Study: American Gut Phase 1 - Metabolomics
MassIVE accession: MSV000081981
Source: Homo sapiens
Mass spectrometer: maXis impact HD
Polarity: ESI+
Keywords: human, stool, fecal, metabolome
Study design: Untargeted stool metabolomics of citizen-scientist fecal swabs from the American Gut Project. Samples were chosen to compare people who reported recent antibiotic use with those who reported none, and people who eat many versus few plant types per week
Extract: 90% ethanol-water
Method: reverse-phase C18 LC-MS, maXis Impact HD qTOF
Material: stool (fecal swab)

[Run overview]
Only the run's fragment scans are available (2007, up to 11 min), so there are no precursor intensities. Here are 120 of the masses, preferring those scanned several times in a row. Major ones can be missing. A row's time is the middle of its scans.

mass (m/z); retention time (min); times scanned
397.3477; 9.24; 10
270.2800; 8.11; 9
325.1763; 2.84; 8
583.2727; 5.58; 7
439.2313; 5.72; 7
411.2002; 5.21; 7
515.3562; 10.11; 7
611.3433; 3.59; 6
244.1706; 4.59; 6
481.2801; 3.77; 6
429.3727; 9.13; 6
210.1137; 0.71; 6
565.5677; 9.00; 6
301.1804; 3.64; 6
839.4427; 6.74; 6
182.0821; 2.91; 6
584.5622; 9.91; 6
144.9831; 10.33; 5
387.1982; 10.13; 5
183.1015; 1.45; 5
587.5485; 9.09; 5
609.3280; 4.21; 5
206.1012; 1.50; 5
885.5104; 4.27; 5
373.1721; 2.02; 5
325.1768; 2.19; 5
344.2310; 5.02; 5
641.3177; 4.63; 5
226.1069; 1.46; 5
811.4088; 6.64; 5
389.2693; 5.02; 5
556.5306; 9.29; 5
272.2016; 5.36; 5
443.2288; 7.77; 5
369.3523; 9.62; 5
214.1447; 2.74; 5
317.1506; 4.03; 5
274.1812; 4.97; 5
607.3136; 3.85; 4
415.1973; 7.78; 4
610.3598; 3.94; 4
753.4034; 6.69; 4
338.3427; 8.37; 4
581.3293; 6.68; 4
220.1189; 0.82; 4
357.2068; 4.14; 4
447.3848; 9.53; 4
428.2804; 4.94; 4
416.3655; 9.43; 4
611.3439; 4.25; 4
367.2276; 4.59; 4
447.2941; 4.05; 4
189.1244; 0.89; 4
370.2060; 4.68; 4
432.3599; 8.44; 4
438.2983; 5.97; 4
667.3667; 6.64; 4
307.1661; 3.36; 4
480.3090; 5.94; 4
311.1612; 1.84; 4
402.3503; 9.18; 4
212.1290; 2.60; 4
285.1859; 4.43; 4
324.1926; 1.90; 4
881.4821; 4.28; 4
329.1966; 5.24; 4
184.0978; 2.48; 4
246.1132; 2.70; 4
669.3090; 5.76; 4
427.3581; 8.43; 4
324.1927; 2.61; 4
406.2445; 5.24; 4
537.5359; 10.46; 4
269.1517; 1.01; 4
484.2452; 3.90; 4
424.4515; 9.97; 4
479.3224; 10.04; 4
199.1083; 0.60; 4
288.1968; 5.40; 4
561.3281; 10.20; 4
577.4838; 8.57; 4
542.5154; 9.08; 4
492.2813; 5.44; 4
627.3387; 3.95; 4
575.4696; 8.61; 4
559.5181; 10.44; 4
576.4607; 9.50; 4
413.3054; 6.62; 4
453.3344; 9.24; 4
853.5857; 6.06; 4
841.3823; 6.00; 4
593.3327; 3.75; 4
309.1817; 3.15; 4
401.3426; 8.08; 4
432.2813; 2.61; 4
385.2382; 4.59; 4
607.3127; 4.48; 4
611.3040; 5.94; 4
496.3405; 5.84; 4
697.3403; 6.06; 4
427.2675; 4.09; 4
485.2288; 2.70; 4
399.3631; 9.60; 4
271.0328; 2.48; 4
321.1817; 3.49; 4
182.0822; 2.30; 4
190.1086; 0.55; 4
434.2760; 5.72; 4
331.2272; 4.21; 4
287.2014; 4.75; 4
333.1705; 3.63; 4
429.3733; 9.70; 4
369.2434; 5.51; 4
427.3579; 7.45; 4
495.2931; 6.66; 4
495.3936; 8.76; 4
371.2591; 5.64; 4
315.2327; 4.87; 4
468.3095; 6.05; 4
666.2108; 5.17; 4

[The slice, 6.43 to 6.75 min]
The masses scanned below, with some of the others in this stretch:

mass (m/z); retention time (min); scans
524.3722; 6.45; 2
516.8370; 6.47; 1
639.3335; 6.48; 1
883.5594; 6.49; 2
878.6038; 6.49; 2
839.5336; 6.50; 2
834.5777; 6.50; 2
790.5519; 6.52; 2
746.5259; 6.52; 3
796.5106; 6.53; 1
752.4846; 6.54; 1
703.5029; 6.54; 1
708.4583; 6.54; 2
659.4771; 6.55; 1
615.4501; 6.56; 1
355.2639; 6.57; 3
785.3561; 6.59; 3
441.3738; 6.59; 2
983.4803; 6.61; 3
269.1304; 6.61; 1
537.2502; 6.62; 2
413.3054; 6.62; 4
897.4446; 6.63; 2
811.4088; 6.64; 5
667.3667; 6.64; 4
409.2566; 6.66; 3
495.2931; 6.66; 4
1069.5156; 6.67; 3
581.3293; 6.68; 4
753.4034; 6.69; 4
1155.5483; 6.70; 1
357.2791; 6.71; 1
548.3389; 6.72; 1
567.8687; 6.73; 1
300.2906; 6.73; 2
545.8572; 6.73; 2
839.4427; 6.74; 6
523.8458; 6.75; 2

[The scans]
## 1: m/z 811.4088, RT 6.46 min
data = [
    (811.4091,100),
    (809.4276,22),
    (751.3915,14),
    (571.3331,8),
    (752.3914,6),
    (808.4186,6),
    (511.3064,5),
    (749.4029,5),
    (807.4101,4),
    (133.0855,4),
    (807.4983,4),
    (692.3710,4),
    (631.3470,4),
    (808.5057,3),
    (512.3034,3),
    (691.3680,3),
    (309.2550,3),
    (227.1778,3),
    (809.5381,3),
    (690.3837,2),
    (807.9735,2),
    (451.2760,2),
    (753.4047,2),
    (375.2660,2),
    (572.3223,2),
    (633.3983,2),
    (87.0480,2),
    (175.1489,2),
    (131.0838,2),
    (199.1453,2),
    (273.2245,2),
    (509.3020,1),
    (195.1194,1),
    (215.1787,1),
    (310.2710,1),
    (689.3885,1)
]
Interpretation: Tentative composition C39H64NaO16+.

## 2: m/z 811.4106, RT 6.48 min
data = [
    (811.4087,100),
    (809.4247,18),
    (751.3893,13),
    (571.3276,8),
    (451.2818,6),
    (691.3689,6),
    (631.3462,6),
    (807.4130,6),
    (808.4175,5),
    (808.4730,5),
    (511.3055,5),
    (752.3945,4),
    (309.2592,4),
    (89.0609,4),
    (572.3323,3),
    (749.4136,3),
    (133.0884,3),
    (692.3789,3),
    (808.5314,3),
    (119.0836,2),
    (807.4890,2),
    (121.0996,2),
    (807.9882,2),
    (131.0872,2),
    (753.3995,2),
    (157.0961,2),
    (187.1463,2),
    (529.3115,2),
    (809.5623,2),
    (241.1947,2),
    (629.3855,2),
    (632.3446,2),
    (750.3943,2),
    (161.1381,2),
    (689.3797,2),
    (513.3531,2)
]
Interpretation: Tentative composition C39H64NaO16+. Estimated probability 0.79.
Annotated peaks: 811.4087 C39H64NaO16+ precursor | 751.3893 C37H60NaO14+ (C2H4O2 lost) | 749.4136 C38H62NaO13+ (CH2O3 lost) | 691.3689 C35H56NaO12+ | 689.3797 C34H57O14+ | 631.3462 C33H52NaO10+ | 571.3276 C31H48NaO8+ | 511.3055 C29H44NaO6+ | 309.2592 C23H33+ | 131.0872 C10H11+ | 89.0609 C4H9O2+

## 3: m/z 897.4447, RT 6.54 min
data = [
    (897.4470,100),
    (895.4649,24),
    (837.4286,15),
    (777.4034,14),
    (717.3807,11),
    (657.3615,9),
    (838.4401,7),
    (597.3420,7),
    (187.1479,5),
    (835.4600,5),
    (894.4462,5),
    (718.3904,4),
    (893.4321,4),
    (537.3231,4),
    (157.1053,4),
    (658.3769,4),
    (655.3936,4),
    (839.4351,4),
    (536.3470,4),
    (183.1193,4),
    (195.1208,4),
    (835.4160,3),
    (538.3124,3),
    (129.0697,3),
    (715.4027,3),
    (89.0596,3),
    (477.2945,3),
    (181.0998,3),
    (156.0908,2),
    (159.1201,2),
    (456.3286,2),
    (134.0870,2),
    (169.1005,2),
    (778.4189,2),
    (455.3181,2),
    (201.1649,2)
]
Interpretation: Tentative composition C43H70NaO18+. A better scan would help confirm this.

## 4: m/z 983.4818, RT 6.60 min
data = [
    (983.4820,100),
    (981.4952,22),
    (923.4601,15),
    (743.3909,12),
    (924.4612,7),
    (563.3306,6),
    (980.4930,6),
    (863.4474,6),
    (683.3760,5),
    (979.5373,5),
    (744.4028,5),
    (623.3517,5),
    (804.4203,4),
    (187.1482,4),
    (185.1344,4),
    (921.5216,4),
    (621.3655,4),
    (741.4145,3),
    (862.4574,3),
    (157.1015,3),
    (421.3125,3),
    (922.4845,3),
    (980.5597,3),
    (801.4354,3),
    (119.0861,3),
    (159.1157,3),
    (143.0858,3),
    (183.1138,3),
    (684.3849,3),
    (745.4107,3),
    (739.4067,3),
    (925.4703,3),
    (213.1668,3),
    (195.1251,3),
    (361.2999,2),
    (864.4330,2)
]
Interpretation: Composition C47H76NaO20+; not identified further. A better scan would help confirm this.

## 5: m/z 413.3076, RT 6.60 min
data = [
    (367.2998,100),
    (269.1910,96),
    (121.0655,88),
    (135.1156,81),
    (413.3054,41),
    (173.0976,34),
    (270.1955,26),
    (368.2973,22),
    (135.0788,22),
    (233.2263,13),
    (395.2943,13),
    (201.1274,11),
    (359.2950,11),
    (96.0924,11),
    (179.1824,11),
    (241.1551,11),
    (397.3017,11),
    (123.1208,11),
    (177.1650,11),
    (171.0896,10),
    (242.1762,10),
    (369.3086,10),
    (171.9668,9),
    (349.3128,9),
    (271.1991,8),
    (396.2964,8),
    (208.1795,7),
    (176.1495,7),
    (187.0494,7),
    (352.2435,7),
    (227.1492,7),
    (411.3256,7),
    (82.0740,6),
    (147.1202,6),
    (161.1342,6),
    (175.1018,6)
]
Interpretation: Tentative composition C27H41O3+. A better scan would help confirm this. Estimated probability 0.81.
Annotated peaks: 413.3054 C27H41O3+ precursor | 367.2998 C26H39O+ (CH2O2 lost) | 359.2950 C24H39O2+ (C3H2O lost) | 269.1910 C19H25O+ | 177.1650 C13H21+ | 173.0976 C12H13O+ | 161.1342 C12H17+ | 121.0655 C8H9O+

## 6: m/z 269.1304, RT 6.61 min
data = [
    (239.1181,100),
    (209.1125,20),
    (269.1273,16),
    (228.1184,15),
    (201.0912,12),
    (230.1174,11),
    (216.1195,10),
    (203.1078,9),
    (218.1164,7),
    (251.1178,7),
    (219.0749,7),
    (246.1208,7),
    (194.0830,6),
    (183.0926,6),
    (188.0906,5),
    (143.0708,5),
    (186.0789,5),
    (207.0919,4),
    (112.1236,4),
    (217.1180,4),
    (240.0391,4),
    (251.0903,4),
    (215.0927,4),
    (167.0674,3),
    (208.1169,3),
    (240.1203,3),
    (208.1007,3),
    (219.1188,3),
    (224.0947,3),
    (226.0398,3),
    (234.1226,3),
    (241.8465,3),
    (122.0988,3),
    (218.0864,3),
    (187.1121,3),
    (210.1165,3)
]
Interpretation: Tentative composition C16H17N2O2+. A better scan would help confirm this. Estimated probability 0.82.
Annotated peaks: 269.1273 C16H17N2O2+ precursor | 239.1181 C15H15N2O+ (CH2O lost) | 207.0919 C14H11N2+ (C2H6O2 lost) | 203.1078 C13H15O2+ (C3H2N2 lost) | 201.0912 C13H13O2+ (C3H4N2 lost) | 183.0926 C12H11N2+ (C4H6O2 lost)

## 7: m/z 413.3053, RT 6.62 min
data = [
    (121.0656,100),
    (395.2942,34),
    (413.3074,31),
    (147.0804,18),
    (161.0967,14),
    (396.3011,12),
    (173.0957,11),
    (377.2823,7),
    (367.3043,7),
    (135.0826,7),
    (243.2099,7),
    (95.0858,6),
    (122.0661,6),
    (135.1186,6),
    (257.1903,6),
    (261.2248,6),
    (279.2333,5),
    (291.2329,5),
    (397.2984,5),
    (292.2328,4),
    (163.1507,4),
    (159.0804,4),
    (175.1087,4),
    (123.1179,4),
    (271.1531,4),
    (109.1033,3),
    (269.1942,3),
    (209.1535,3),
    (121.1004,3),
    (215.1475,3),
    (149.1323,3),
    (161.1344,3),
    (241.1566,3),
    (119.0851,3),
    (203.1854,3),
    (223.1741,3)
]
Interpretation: Composition C27H41O3+; not identified further. A better scan would help confirm this. Estimated probability 0.97.
Annotated peaks: 413.3074 C27H41O3+ precursor | 291.2329 C19H31O2+ | 279.2333 C18H31O2+ | 257.1903 C18H25O+ | 161.0967 C11H13O+ | 147.0804 C10H11O+ | 121.0656 C8H9O+ | 95.0858 C7H11+

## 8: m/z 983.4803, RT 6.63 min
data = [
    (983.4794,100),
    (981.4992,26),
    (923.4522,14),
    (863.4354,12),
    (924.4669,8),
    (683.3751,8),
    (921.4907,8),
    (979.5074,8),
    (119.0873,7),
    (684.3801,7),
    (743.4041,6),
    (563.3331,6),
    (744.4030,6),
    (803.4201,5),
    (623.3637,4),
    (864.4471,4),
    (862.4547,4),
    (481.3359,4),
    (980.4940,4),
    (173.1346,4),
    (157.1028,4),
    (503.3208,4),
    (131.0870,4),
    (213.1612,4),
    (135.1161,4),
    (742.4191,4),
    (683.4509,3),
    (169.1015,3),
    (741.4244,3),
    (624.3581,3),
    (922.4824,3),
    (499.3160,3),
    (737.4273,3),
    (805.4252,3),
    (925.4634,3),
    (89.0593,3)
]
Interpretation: Losses from the precursor: C6H12O6 to 803.4201. Fragments with one fitting formula: 169.1015 C13H13+, 157.1028 C12H13+, 131.0870 C10H11+.

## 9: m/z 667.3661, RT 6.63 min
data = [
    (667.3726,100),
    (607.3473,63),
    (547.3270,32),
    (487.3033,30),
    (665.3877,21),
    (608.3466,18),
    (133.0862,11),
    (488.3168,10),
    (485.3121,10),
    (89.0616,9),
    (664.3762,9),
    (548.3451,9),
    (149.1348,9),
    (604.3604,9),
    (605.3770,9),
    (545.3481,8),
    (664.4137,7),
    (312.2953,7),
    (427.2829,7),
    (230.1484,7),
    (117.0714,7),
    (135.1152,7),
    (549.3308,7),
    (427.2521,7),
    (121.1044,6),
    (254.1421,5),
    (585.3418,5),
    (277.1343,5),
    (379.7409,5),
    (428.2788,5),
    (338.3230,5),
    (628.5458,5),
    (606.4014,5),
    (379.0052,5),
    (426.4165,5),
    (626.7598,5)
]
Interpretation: Losses from the precursor: C2H4O2 to 607.3473, C6H12O6 to 487.3033.

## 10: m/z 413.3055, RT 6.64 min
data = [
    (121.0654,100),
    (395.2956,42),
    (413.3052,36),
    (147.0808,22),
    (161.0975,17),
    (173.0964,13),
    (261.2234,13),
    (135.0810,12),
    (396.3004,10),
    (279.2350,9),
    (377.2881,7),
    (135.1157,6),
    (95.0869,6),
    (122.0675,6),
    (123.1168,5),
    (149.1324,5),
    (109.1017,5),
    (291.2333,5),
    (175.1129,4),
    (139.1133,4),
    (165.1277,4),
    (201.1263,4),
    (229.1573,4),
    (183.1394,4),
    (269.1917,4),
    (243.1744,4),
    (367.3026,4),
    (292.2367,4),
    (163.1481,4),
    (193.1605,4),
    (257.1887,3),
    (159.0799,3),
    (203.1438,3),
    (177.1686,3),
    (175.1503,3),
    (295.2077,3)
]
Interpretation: Composition C27H41O3+; not identified further. Estimated probability 1.00.
Annotated peaks: 413.3052 C27H41O3+ precursor | 395.2956 C27H39O2+ (H2O lost) | 291.2333 C19H31O2+ | 261.2234 C18H29O+ | 183.1394 C11H19O2+ | 175.1129 C12H15O+ | 173.0964 C12H13O+ | 165.1277 C11H17O+ | 161.0975 C11H13O+ | 149.1324 C11H17+ | 147.0808 C10H11O+ | 139.1133 C9H15O+ | 135.0810 C9H11O+ | 123.1168 C9H15+ | 121.0654 C8H9O+ | 109.1017 C8H13+ | 95.0869 C7H11+

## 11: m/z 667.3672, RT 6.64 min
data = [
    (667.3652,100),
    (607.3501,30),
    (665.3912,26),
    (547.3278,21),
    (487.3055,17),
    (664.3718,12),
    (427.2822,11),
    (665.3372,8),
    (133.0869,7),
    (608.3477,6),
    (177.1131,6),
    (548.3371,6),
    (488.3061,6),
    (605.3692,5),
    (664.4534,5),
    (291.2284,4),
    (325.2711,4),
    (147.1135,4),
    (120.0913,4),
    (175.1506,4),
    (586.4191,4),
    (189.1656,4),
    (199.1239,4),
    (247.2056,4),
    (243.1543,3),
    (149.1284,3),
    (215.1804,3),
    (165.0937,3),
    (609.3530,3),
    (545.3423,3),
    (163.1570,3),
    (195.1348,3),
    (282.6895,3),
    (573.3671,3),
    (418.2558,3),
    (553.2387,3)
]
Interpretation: Losses from the precursor: C2H4O2 to 607.3501, C6H12O6 to 487.3055. Fragments with one fitting formula: 163.1570 C6H19N4O+, 147.1135 C6H15N2O2+, 133.0869 C6H13O3+. Commonly read as 133.0869 (polyethylene glycol unit), though other structures fit.

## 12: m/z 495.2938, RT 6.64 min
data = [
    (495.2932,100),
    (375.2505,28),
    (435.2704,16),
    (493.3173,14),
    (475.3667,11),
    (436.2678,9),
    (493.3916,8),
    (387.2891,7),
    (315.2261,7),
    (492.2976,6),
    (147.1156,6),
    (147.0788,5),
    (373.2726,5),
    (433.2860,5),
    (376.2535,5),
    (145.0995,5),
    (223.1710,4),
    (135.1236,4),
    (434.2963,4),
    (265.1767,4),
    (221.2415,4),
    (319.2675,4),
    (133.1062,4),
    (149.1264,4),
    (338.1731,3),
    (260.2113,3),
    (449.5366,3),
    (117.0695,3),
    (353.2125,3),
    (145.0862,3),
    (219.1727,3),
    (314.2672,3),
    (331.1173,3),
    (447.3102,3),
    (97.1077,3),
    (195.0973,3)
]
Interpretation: Tentative composition C25H44NaO8+. A better scan would help confirm this.

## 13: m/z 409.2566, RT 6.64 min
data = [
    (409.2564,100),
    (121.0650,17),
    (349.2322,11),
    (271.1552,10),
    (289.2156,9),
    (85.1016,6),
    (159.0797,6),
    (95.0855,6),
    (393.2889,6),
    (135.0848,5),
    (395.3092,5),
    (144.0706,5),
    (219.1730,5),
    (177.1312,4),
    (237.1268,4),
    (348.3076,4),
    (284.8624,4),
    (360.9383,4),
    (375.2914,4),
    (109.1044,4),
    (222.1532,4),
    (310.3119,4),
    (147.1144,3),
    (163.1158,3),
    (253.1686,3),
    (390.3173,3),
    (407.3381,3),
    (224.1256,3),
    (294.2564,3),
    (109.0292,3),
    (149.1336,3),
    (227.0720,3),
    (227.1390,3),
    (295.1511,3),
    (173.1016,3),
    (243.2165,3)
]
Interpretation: Tentative composition C21H38NaO6+. A better scan would help confirm this.

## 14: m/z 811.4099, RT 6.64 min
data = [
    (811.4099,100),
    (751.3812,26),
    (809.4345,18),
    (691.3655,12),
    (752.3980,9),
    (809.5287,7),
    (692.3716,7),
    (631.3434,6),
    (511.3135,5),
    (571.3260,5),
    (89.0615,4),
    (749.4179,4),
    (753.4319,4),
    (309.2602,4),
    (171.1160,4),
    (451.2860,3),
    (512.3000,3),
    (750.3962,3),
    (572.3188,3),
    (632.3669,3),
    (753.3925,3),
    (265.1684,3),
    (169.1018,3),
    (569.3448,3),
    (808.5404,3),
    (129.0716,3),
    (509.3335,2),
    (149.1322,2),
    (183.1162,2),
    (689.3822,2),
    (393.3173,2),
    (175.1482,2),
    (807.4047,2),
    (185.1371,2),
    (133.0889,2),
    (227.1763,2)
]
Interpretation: Tentative composition C39H64NaO16+. A better scan would help confirm this.

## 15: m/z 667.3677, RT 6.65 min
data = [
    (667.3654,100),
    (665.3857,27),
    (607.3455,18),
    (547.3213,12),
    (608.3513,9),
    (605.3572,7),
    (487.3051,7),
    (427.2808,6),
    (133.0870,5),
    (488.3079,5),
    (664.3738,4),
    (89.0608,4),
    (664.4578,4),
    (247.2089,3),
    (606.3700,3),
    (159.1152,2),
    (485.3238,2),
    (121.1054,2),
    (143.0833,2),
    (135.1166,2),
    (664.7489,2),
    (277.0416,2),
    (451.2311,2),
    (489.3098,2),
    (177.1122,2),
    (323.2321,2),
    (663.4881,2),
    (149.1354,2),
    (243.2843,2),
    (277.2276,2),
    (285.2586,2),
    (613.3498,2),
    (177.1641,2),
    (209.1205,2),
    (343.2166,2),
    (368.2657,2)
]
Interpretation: Losses from the precursor: C6H12O6 to 487.3051. Fragments with one fitting formula: 133.0870 C6H13O3+, 89.0608 C4H9O2+. Commonly read as 133.0870 (polyethylene glycol unit), 89.0608 (polyethylene glycol unit), though other structures fit.

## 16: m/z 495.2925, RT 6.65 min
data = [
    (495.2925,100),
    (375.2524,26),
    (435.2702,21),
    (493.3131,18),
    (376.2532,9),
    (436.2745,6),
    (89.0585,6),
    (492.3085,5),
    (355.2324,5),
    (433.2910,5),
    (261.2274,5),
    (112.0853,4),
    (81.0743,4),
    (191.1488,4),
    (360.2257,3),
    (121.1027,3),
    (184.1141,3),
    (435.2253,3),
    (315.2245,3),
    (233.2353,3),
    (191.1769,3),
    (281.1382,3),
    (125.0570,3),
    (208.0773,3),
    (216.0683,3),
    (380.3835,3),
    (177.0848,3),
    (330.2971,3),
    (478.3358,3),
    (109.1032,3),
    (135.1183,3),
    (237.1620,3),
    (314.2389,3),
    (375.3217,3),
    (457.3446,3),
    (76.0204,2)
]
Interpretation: Fragments with one fitting formula: 135.1183 C10H15+, 121.1027 C9H13+.

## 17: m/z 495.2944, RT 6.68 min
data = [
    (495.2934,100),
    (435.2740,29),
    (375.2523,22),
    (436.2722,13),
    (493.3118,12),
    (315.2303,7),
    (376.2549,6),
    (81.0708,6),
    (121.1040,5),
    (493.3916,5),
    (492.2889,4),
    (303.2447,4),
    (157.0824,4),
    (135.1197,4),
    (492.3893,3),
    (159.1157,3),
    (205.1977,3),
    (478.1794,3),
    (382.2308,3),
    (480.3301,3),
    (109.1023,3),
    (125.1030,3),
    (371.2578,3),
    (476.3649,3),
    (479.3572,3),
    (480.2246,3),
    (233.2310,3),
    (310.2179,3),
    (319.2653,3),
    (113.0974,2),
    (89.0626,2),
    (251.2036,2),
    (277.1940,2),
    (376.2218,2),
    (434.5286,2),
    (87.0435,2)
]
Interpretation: Tentative composition C25H44NaO8+.

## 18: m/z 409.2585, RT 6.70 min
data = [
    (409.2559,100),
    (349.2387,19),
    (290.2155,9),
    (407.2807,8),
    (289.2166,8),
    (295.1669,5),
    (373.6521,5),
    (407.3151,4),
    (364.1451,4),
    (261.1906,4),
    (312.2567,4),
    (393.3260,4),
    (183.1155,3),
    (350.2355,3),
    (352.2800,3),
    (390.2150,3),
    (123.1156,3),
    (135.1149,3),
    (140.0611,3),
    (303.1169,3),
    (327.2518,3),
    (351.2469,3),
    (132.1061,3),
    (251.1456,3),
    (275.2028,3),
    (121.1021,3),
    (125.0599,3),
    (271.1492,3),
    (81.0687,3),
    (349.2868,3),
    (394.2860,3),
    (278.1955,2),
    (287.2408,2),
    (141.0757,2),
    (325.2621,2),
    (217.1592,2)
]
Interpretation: Losses from the precursor: C2H4O2 to 349.2387. Fragments with one fitting formula: 121.1021 C9H13+.

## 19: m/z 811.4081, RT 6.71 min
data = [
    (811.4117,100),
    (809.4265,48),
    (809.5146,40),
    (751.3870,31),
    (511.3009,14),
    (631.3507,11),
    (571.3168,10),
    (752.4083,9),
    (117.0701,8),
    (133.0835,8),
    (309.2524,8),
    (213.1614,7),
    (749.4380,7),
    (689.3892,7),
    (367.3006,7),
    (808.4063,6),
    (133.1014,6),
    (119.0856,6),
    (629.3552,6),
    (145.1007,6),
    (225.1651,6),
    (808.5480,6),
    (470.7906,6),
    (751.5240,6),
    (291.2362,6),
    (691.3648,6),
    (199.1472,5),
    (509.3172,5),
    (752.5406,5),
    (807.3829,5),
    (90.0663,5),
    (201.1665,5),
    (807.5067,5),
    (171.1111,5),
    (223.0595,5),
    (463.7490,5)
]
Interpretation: Tentative composition C39H64NaO16+. A better scan would help confirm this.

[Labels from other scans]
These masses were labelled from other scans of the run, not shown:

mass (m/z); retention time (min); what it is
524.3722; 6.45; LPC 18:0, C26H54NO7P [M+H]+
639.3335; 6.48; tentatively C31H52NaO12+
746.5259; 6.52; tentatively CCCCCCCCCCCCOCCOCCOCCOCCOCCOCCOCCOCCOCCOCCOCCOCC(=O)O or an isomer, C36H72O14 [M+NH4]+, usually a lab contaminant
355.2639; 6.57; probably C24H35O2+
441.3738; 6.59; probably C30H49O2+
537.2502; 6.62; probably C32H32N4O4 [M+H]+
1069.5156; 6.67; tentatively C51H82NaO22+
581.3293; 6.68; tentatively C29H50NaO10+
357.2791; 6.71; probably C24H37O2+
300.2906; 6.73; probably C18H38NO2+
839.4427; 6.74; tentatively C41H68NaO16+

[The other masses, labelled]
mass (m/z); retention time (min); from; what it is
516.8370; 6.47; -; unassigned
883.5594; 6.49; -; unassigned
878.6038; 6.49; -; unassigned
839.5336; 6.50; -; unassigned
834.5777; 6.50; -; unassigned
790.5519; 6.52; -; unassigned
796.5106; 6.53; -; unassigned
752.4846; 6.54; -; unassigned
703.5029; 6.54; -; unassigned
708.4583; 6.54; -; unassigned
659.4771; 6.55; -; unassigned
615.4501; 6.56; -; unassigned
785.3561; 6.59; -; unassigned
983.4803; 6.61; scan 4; probably C47H76NaO20+
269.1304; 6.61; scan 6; tentatively C16H17N2O2+
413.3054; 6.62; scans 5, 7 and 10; tentatively C27H41O3+
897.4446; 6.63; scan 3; tentatively C43H70NaO18+
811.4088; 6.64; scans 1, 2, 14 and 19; tentatively C39H64NaO16+
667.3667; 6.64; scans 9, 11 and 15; unassigned
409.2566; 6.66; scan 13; tentatively C21H38NaO6+
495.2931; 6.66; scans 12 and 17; tentatively C25H44NaO8+
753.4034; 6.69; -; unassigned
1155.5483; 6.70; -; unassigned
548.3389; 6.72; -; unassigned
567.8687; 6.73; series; probably a PEG-type polymer or detergent, one of a series 44.026 Da apart in neutral mass
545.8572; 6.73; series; probably a PEG-type polymer or detergent, one of a series 44.026 Da apart in neutral mass
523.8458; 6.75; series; probably a PEG-type polymer or detergent, one of a series 44.026 Da apart in neutral mass